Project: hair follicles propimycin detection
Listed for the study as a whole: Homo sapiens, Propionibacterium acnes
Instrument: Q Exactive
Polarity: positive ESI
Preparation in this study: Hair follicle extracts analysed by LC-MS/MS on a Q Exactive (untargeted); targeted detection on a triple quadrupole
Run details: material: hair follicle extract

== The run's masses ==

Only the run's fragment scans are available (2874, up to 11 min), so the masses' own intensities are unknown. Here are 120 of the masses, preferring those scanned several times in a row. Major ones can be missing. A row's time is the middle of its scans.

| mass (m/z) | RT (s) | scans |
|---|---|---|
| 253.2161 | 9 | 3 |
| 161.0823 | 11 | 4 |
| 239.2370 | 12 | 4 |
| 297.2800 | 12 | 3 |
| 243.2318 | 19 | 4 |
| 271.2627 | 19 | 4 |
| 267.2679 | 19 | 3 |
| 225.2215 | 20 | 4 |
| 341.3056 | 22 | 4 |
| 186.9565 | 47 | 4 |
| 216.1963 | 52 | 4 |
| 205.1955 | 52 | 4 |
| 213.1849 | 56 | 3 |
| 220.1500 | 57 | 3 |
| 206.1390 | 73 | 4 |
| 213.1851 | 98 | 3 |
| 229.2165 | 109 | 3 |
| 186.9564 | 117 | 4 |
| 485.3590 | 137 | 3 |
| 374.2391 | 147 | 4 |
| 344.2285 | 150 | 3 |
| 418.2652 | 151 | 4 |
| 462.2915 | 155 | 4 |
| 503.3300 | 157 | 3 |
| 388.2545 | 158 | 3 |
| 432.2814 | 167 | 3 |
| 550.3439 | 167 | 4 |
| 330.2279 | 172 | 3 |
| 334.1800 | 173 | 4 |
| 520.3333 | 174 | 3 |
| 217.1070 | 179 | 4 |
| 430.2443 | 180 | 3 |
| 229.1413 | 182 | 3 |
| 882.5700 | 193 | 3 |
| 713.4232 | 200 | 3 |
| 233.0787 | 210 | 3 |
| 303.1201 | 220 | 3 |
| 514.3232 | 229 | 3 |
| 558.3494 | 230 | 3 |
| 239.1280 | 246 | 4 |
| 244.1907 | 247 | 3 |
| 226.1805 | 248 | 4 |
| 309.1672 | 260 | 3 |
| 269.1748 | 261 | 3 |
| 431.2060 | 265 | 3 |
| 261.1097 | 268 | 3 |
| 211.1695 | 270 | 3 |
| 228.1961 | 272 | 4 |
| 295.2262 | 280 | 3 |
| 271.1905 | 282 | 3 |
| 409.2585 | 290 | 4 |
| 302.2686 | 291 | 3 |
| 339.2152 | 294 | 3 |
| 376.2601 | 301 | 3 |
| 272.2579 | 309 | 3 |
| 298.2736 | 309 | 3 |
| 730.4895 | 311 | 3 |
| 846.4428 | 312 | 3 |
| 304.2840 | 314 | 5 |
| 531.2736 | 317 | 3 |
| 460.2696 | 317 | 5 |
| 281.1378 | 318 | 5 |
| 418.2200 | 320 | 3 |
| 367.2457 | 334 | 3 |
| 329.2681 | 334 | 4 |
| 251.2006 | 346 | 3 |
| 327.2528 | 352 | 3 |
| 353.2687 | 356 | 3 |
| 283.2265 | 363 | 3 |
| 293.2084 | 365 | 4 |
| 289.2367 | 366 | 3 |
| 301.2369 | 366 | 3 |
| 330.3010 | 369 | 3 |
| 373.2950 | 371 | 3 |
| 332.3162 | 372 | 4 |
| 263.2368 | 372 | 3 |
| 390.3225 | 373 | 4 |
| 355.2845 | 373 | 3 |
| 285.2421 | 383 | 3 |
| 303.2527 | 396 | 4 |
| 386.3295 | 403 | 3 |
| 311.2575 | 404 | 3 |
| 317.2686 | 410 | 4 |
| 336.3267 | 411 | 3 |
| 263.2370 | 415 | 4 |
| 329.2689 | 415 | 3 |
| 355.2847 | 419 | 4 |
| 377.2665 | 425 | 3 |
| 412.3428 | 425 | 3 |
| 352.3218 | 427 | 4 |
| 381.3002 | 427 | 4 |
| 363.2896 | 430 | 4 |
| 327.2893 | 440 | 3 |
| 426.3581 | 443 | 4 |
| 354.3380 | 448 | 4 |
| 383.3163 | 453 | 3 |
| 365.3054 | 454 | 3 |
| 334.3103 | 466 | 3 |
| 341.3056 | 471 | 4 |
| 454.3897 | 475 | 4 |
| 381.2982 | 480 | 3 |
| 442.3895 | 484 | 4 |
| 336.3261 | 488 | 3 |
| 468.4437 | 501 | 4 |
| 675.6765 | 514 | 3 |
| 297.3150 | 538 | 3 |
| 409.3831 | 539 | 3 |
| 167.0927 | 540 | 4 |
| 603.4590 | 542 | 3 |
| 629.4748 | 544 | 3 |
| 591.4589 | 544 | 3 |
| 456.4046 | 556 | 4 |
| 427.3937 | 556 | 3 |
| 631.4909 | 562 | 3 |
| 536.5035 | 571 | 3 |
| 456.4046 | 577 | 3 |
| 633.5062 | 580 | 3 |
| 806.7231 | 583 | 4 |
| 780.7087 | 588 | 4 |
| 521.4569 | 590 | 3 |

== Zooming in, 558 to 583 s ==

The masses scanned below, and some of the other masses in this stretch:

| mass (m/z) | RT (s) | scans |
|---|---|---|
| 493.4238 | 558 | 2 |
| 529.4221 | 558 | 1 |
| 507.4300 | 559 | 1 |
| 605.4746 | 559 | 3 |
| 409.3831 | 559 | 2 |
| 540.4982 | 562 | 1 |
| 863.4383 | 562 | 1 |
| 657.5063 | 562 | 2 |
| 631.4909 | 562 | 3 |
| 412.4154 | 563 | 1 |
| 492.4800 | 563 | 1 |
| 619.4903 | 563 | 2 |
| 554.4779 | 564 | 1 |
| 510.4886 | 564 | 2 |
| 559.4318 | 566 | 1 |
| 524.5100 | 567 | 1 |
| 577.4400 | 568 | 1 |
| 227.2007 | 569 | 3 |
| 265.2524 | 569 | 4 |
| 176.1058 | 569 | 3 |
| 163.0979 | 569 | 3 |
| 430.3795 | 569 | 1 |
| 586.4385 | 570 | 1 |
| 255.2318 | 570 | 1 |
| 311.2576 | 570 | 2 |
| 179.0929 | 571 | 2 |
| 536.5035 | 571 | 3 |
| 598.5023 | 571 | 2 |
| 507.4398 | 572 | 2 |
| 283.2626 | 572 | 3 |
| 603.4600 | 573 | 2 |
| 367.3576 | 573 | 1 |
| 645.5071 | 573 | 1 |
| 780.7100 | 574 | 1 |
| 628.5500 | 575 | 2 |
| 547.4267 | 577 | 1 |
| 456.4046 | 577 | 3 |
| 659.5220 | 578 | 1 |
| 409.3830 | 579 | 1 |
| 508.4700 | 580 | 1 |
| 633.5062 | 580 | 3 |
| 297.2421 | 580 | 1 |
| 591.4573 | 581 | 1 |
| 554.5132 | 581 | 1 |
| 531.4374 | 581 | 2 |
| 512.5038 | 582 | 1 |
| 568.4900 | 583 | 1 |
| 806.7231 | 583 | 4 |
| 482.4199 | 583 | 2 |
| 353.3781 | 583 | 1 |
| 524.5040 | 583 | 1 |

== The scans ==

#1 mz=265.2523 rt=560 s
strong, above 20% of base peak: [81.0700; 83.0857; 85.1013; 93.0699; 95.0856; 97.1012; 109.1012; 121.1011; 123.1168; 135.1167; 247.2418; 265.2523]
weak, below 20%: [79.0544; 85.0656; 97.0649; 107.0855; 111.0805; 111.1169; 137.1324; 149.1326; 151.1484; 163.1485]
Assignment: Composition C18H33O+; not identified further. (p = 1.00).
Annotated peaks:
  265.2523 C18H33O+ (precursor)
  247.2418 C18H31+ (loss of H2O)
  163.1485 C12H19+
  151.1484 C11H19+
  137.1324 C10H17+
  111.1169 C8H15+
  111.0805 C7H11O+
  109.1012 C8H13+
  107.0855 C8H11+
  97.1012 C7H13+
  97.0649 C6H9O+
  95.0856 C7H11+
  93.0699 C7H9+
  85.1013 C6H13+
  85.0656 C5H9O+
  83.0857 C6H11+
  81.0700 C6H9+
  79.0544 C6H7+

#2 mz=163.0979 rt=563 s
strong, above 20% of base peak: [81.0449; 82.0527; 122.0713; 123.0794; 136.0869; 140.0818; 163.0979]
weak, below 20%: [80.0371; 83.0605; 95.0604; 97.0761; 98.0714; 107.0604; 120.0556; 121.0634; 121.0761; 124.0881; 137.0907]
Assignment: Composition C8H11N4+; not identified further. (p = 1.00).
Annotated peaks:
  163.0979 C8H11N4+ (precursor)
  136.0869 C7H10N3+ (loss of HCN)
  123.0794 C6H9N3+•
  122.0713 C6H8N3+ (loss of C2H3N)
  121.0761 C7H9N2+ (loss of CH2N2)
  98.0714 C4H8N3+ (loss of C4H3N)
  97.0761 C5H9N2+ (loss of C3H2N2)
  95.0604 C5H7N2+ (loss of C3H4N2)
  83.0605 C4H7N2+ (loss of C4H4N2)
  81.0449 C4H5N2+ (loss of C4H6N2)

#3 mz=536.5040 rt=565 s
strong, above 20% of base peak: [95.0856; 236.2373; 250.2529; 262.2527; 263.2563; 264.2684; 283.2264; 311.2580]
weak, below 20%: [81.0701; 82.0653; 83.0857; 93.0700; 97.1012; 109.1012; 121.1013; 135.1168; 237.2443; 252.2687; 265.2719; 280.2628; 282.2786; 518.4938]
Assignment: [M+H]+ of Cer 34:2;O2, C34H65NO3 (rule-based lipid annotation). Only the total of carbons and double bonds is known.
Annotated peaks:
  518.4938 C34H64NO2+ (loss of H2O)
  311.2580 C19H35O3+
  283.2264 C17H31O3+
  282.2786 C18H36NO+
  280.2628 C18H34NO+
  264.2684 C18H34N+
  262.2527 C18H32N+
  252.2687 C17H34N+
  250.2529 C17H32N+
  236.2373 C16H30N+
  109.1012 C8H13+
  97.1012 C7H13+
  95.0856 C7H11+
  93.0700 C7H9+
  83.0857 C6H11+
  82.0653 C5H8N+
  81.0701 C6H9+

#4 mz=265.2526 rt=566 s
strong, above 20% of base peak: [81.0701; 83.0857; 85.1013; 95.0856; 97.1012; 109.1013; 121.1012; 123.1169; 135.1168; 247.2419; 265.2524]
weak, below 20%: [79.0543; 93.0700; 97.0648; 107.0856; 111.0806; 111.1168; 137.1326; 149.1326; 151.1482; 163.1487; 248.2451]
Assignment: Composition C18H33O+; not identified further. (p = 1.00).
Annotated peaks:
  265.2524 C18H33O+ (precursor)
  247.2419 C18H31+ (loss of H2O)
  163.1487 C12H19+
  151.1482 C11H19+
  137.1326 C10H17+
  111.1168 C8H15+
  111.0806 C7H11O+
  109.1013 C8H13+
  107.0856 C8H11+
  97.1012 C7H13+
  97.0648 C6H9O+
  95.0856 C7H11+
  93.0700 C7H9+
  85.1013 C6H13+
  83.0857 C6H11+
  81.0701 C6H9+
  79.0543 C6H7+

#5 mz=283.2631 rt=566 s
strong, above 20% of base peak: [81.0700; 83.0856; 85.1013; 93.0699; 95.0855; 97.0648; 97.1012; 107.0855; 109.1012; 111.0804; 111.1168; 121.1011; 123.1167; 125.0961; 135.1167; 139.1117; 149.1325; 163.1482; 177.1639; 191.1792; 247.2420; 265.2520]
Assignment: [M+H]+ of C18H34O2. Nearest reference: FA 18:1; the fit is partial. The chain is known only by its carbons and double bonds.
Annotated peaks:
  265.2520 C18H33O+ (loss of H2O)
  247.2420 C18H31+ (loss of 2 H2O)
  139.1117 C9H15O+
  125.0961 C8H13O+
  111.1168 C8H15+
  111.0804 C7H11O+
  109.1012 C8H13+
  107.0855 C8H11+
  97.1012 C7H13+
  97.0648 C6H9O+
  95.0855 C7H11+
  93.0699 C7H9+
  85.1013 C6H13+
  83.0856 C6H11+
  81.0700 C6H9+

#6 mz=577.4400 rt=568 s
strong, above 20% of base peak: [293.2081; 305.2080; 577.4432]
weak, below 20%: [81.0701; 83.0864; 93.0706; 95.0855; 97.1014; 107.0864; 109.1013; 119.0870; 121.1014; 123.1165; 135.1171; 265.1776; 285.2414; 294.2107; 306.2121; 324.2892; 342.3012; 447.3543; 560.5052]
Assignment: Formula C32H54F2N6O ([M+H]+), rings plus double bonds: 8. No structure assigned.
Annotated peaks:
  577.4432 C32H55F2N6O+ (precursor)
  447.3543 C28H45F2N2+
  342.3012 C18H37FN5+
  285.2414 C13H29N6O+
  119.0870 C6H12FO+
  109.1013 C8H13+
  97.1014 C7H13+
  95.0855 C7H11+
  83.0864 C6H11+
  81.0701 C6H9+

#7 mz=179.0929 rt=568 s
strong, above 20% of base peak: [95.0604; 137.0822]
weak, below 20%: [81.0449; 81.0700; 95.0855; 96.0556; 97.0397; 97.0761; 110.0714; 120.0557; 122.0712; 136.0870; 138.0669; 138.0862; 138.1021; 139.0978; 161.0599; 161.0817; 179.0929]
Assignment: Composition C8H11N4O+; not identified further. (p = 0.96).
Annotated peaks:
  179.0929 C8H11N4O+ (precursor)
  161.0817 C8H9N4+ (loss of H2O)
  137.0822 C6H9N4+ (loss of C2H2O)
  136.0870 C7H10N3+ (loss of HNCO)
  122.0712 C6H8N3+ (loss of C2H3NO)
  120.0557 C6H6N3+ (loss of C2H5NO)
  110.0714 C5H8N3+ (loss of C3H3NO)
  96.0556 C4H6N3+ (loss of C4H5NO)
  95.0604 C5H7N2+ (loss of C3H4N2O)
  81.0449 C4H5N2+ (loss of C4H6N2O)

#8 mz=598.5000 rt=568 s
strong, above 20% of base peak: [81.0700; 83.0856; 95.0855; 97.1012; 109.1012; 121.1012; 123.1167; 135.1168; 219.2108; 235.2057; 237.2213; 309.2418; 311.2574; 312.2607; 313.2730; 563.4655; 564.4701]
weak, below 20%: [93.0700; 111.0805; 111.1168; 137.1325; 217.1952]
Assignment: Mass differences fit H2O + NH3 to 563.4655. Small ions: 137.1325 C10H17+, 111.1168 C8H15+, 109.1012 C8H13+, 97.1012 C7H13+, 95.0855 C7H11+, 93.0700 C7H9+, 83.0856 C6H11+, 81.0700 C6H9+.

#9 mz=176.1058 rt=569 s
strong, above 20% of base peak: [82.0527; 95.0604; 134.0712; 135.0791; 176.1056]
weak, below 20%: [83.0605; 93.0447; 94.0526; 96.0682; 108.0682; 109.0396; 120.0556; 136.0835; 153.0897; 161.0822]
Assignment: Small ions: 134.0712 C7H8N3+, 120.0556 C6H6N3+.

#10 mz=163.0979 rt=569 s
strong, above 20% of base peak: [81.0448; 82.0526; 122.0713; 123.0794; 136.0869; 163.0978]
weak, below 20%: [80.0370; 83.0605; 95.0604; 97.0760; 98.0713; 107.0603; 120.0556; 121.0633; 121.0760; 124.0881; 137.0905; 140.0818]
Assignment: Composition C8H11N4+; not identified further. (p = 1.00).
Annotated peaks:
  163.0978 C8H11N4+ (precursor)
  136.0869 C7H10N3+ (loss of HCN)
  123.0794 C6H9N3+•
  122.0713 C6H8N3+ (loss of C2H3N)
  121.0760 C7H9N2+ (loss of CH2N2)
  120.0556 C6H6N3+ (loss of C2H5N)
  98.0713 C4H8N3+ (loss of C4H3N)
  97.0760 C5H9N2+ (loss of C3H2N2)
  95.0604 C5H7N2+ (loss of C3H4N2)
  83.0605 C4H7N2+ (loss of C4H4N2)
  81.0448 C4H5N2+ (loss of C4H6N2)

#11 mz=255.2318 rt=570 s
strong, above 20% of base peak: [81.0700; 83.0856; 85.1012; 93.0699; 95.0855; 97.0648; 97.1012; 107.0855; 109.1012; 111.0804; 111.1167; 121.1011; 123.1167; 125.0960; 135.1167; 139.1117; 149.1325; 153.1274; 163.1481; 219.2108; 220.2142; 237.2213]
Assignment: Composition C16H31O2+; not identified further. (p = 1.00). Class: Fatty Acyls.
Annotated peaks:
  237.2213 C16H29O+ (loss of H2O)
  219.2108 C16H27+ (loss of 2 H2O)
  153.1274 C10H17O+
  139.1117 C9H15O+
  125.0960 C8H13O+
  111.1167 C8H15+
  111.0804 C7H11O+
  109.1012 C8H13+
  107.0855 C8H11+
  97.1012 C7H13+
  97.0648 C6H9O+
  95.0855 C7H11+
  93.0699 C7H9+
  85.1012 C6H13+
  83.0856 C6H11+
  81.0700 C6H9+

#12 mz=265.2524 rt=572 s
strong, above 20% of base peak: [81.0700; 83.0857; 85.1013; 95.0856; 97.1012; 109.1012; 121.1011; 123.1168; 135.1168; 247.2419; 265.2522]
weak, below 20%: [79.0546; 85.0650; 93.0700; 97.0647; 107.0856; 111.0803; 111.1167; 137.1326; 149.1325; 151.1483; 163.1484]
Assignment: Composition C18H33O+; not identified further. (p = 1.00).
Annotated peaks:
  265.2522 C18H33O+ (precursor)
  247.2419 C18H31+ (loss of H2O)
  163.1484 C12H19+
  151.1483 C11H19+
  137.1326 C10H17+
  111.1167 C8H15+
  111.0803 C7H11O+
  109.1012 C8H13+
  107.0856 C8H11+
  97.1012 C7H13+
  97.0647 C6H9O+
  95.0856 C7H11+
  93.0700 C7H9+
  85.1013 C6H13+
  85.0650 C5H9O+
  83.0857 C6H11+
  81.0700 C6H9+
  79.0546 C6H7+

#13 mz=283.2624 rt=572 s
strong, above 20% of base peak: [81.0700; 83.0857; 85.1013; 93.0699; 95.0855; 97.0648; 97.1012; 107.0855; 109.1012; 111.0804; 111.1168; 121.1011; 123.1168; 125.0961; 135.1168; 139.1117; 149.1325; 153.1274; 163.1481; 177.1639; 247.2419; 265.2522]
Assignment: Tentative: FA 18:1 (C18H34O2, [M+H]+).
Annotated peaks:
  265.2522 C18H33O+ (loss of H2O)
  247.2419 C18H31+ (loss of 2 H2O)
  153.1274 C10H17O+
  139.1117 C9H15O+
  125.0961 C8H13O+
  111.1168 C8H15+
  111.0804 C7H11O+
  109.1012 C8H13+
  107.0855 C8H11+
  97.1012 C7H13+
  97.0648 C6H9O+
  95.0855 C7H11+

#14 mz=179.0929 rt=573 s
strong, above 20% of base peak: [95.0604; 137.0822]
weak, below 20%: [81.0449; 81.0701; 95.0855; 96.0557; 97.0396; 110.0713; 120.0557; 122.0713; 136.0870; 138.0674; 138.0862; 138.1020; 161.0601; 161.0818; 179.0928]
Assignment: Likely formula C8H10N4O ([M+H]+, ion C8H11N4O+). (p = 0.82).
Annotated peaks:
  179.0928 C8H11N4O+ (precursor)
  161.0818 C8H9N4+ (loss of H2O)
  137.0822 C6H9N4+ (loss of C2H2O)
  136.0870 C7H10N3+ (loss of HNCO)
  122.0713 C6H8N3+ (loss of C2H3NO)
  120.0557 C6H6N3+ (loss of C2H5NO)
  110.0713 C5H8N3+ (loss of C3H3NO)
  96.0557 C4H6N3+ (loss of C4H5NO)
  95.0604 C5H7N2+ (loss of C3H4N2O)
  81.0449 C4H5N2+ (loss of C4H6N2O)

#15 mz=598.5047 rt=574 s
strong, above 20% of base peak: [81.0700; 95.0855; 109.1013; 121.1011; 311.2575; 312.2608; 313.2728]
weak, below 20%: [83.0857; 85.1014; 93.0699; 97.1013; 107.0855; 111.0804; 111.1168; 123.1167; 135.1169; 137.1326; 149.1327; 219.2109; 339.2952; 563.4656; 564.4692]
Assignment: Best ion formula, uncertain: C35H68NO6+.
Annotated peaks:
  563.4656 C35H63O5+ (loss of H2O + NH3)
  313.2728 C19H37O3+
  311.2575 C19H35O3+
  219.2109 C16H27+
  137.1326 C10H17+
  111.1168 C8H15+
  111.0804 C7H11O+
  109.1013 C8H13+
  107.0855 C8H11+
  97.1013 C7H13+
  95.0855 C7H11+
  93.0699 C7H9+
  85.1014 C6H13+
  83.0857 C6H11+
  81.0700 C6H9+

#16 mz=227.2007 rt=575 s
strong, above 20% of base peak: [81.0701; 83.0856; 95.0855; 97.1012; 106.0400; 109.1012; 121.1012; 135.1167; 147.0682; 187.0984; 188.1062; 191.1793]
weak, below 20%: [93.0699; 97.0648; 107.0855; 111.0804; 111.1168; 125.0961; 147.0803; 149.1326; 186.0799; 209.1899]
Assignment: Composition C14H27O2+; not identified further. (p = 1.00).
Candidates for C14H26O2 [M+H]+, with the chance of each:
  delta-Tetradecalactone, CCCCCCCCCC1CCCC(=O)O1 18%
  gamma-Tetradecalactone, CCCCCCCCCCC1CCC(=O)O1 6%
  other 76%
Annotated peaks:
  209.1899 C14H25O+ (loss of H2O)
  191.1793 C14H23+ (loss of 2 H2O)
  125.0961 C8H13O+
  111.1168 C8H15+
  111.0804 C7H11O+
  109.1012 C8H13+
  107.0855 C8H11+
  97.1012 C7H13+
  97.0648 C6H9O+
  95.0855 C7H11+
  93.0699 C7H9+
  83.0856 C6H11+
  81.0701 C6H9+

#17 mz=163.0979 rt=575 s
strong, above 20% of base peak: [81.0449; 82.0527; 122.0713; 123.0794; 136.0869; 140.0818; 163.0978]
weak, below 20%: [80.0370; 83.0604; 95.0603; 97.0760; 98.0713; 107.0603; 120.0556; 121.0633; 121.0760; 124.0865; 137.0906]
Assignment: Composition C8H11N4+; not identified further. (p = 1.00).
Annotated peaks:
  163.0978 C8H11N4+ (precursor)
  136.0869 C7H10N3+ (loss of HCN)
  124.0865 C6H10N3+ (loss of C2HN)
  123.0794 C6H9N3+•
  122.0713 C6H8N3+ (loss of C2H3N)
  121.0760 C7H9N2+ (loss of CH2N2)
  98.0713 C4H8N3+ (loss of C4H3N)
  97.0760 C5H9N2+ (loss of C3H2N2)
  95.0603 C5H7N2+ (loss of C3H4N2)
  83.0604 C4H7N2+ (loss of C4H4N2)
  81.0449 C4H5N2+ (loss of C4H6N2)

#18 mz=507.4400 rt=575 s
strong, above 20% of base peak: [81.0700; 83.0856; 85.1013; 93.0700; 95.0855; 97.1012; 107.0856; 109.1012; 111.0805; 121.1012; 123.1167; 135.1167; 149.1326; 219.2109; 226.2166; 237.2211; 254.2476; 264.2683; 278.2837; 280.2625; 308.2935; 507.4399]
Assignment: Small ions: 109.1012 C8H13+, 107.0856 C8H11+, 97.1012 C7H13+, 95.0855 C7H11+, 93.0700 C7H9+, 85.1013 C6H13+, 83.0856 C6H11+, 81.0700 C6H9+.

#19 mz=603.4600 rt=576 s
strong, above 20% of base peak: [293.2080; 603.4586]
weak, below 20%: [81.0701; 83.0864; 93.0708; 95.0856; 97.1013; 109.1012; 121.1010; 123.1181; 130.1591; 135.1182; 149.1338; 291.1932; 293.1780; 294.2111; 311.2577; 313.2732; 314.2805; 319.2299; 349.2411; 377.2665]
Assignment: Best ion formula, uncertain: C35H64NaO6+.
Annotated peaks:
  603.4586 C35H64NaO6+ (precursor)
  377.2665 C21H38NaO4+
  313.2732 C19H37O3+
  311.2577 C19H35O3+
  293.2080 C16H30NaO3+
  291.1932 C16H28NaO3+
  109.1012 C8H13+
  97.1013 C7H13+
  95.0856 C7H11+
  93.0708 C7H9+
  83.0864 C6H11+
  81.0701 C6H9+

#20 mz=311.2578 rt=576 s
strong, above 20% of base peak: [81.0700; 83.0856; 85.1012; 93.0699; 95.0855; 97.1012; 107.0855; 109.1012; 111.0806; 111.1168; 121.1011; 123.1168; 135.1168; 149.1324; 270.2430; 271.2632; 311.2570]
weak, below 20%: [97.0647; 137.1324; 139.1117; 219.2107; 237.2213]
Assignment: Composition C19H35O3+; not identified further. This scan alone may not settle the call. (p = 0.92).
Annotated peaks:
  311.2570 C19H35O3+ (precursor)
  237.2213 C16H29O+ (loss of C3H6O2)
  219.2107 C16H27+ (loss of C3H8O3)
  139.1117 C9H15O+
  137.1324 C10H17+
  111.1168 C8H15+
  111.0806 C7H11O+
  109.1012 C8H13+
  107.0855 C8H11+
  97.1012 C7H13+
  97.0647 C6H9O+
  95.0855 C7H11+
  93.0699 C7H9+
  85.1012 C6H13+
  83.0856 C6H11+
  81.0700 C6H9+

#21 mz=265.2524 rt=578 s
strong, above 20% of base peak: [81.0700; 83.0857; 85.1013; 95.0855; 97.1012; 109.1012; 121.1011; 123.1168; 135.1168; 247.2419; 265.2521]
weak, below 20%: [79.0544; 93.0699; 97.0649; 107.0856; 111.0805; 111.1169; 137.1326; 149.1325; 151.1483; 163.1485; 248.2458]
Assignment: Composition C18H33O+; not identified further. (p = 1.00).
Annotated peaks:
  265.2521 C18H33O+ (precursor)
  247.2419 C18H31+ (loss of H2O)
  163.1485 C12H19+
  151.1483 C11H19+
  137.1326 C10H17+
  111.1169 C8H15+
  111.0805 C7H11O+
  109.1012 C8H13+
  107.0856 C8H11+
  97.1012 C7H13+
  97.0649 C6H9O+
  95.0855 C7H11+
  93.0699 C7H9+
  85.1013 C6H13+
  83.0857 C6H11+
  81.0700 C6H9+
  79.0544 C6H7+

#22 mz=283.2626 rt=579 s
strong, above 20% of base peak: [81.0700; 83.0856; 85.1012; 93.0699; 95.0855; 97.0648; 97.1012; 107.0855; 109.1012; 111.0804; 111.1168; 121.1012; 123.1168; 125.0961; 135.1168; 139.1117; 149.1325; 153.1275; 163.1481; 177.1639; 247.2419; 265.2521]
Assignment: Composition C18H35O2+; not identified further. May be an in-source fragment. (p = 1.00).
Annotated peaks:
  265.2521 C18H33O+ (loss of H2O)
  247.2419 C18H31+ (loss of 2 H2O)
  153.1275 C10H17O+
  139.1117 C9H15O+
  125.0961 C8H13O+
  111.1168 C8H15+
  111.0804 C7H11O+
  109.1012 C8H13+
  107.0855 C8H11+
  97.1012 C7H13+
  97.0648 C6H9O+
  95.0855 C7H11+
  93.0699 C7H9+
  85.1012 C6H13+
  83.0856 C6H11+
  81.0700 C6H9+

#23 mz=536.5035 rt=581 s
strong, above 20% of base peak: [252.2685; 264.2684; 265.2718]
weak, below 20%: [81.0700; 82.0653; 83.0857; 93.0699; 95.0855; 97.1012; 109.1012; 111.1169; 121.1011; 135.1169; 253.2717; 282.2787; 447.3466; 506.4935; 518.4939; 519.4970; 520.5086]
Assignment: Cer 18:1;O2/16:1, C34H65NO3, [M+H]+; ceramide by its class-specific fragments. Double-bond positions are not determined.
Annotated peaks:
  518.4939 C34H64NO2+ (loss of H2O)
  282.2787 C18H36NO+
  264.2684 C18H34N+
  252.2685 C17H34N+
  109.1012 C8H13+
  97.1012 C7H13+
  95.0855 C7H11+
  83.0857 C6H11+
  82.0653 C5H8N+
  81.0700 C6H9+

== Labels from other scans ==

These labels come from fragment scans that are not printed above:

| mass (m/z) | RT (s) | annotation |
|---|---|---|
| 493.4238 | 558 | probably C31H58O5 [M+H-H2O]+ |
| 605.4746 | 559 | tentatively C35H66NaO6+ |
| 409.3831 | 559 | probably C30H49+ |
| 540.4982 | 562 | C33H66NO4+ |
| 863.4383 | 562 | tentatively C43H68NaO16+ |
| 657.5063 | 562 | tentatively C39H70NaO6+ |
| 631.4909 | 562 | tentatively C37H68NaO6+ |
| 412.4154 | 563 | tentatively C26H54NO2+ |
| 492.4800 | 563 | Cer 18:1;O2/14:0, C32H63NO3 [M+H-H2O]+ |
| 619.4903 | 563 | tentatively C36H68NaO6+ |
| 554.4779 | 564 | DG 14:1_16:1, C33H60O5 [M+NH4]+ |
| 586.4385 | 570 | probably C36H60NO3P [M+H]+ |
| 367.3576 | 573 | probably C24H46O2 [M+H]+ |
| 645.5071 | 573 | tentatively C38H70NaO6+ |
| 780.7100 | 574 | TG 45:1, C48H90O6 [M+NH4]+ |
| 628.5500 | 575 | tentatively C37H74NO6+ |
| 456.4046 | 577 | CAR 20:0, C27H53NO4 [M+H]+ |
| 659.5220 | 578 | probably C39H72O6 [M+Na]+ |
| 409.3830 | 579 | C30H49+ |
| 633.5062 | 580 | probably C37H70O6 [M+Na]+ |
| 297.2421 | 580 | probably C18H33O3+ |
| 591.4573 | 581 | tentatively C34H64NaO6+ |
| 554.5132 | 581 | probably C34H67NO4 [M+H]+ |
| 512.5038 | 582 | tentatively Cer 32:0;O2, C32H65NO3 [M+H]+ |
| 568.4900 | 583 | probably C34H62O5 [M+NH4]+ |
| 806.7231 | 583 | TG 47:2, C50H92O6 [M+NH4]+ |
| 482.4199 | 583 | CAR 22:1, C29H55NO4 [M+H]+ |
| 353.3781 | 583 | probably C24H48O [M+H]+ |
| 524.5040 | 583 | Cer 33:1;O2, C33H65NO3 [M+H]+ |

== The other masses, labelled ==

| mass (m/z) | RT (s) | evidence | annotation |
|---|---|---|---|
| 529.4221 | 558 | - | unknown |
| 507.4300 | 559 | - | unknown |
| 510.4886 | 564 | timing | probably [M+H]+ of the molecule that gives 492.4800 (Cer 18:1;O2/14:0) |
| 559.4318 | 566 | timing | probably [M+Na]+ of the molecule that gives 554.4779 (DG 14:1_16:1) |
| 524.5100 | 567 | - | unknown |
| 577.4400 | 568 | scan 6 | probably C32H54F2N6O [M+H]+ |
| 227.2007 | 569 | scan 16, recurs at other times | C14H27O2+ (perhaps background, or a peak's tail) |
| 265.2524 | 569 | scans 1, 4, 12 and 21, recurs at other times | C18H33O+ (perhaps background, or a peak's tail) |
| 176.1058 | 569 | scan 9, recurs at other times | unknown (perhaps background, or a peak's tail) |
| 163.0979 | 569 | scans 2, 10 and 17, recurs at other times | C8H11N4+ (perhaps background, or a peak's tail) |
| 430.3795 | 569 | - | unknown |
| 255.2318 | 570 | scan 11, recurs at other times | C16H31O2+ (perhaps background, or a peak's tail) |
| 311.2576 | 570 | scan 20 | probably C19H35O3+ |
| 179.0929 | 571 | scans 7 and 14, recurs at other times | probably C8H10N4O [M+H]+ (perhaps background, or a peak's tail) |
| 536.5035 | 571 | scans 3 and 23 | Cer 34:2;O2, C34H65NO3 [M+H]+ |
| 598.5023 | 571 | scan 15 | tentatively C35H68NO6+ |
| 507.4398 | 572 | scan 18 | unknown |
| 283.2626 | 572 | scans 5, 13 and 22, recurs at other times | tentatively FA 18:1 or an isomer, C18H34O2 [M+H]+ (perhaps background, or a peak's tail) |
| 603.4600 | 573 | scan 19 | tentatively C35H64NaO6+ |
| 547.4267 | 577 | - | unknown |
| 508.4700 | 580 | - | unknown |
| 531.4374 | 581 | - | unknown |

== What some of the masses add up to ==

- At 563 s, 2 masses probably come from one molecule, Cer 18:1;O2/14:0 (C32H63NO3): 492.4800 [M+H-H2O]+ and 510.4886 [M+H]+.
- At 564 s, 2 masses probably come from one molecule, DG 14:1_16:1 (C33H60O5): 554.4779 [M+NH4]+ and 559.4318 [M+Na]+.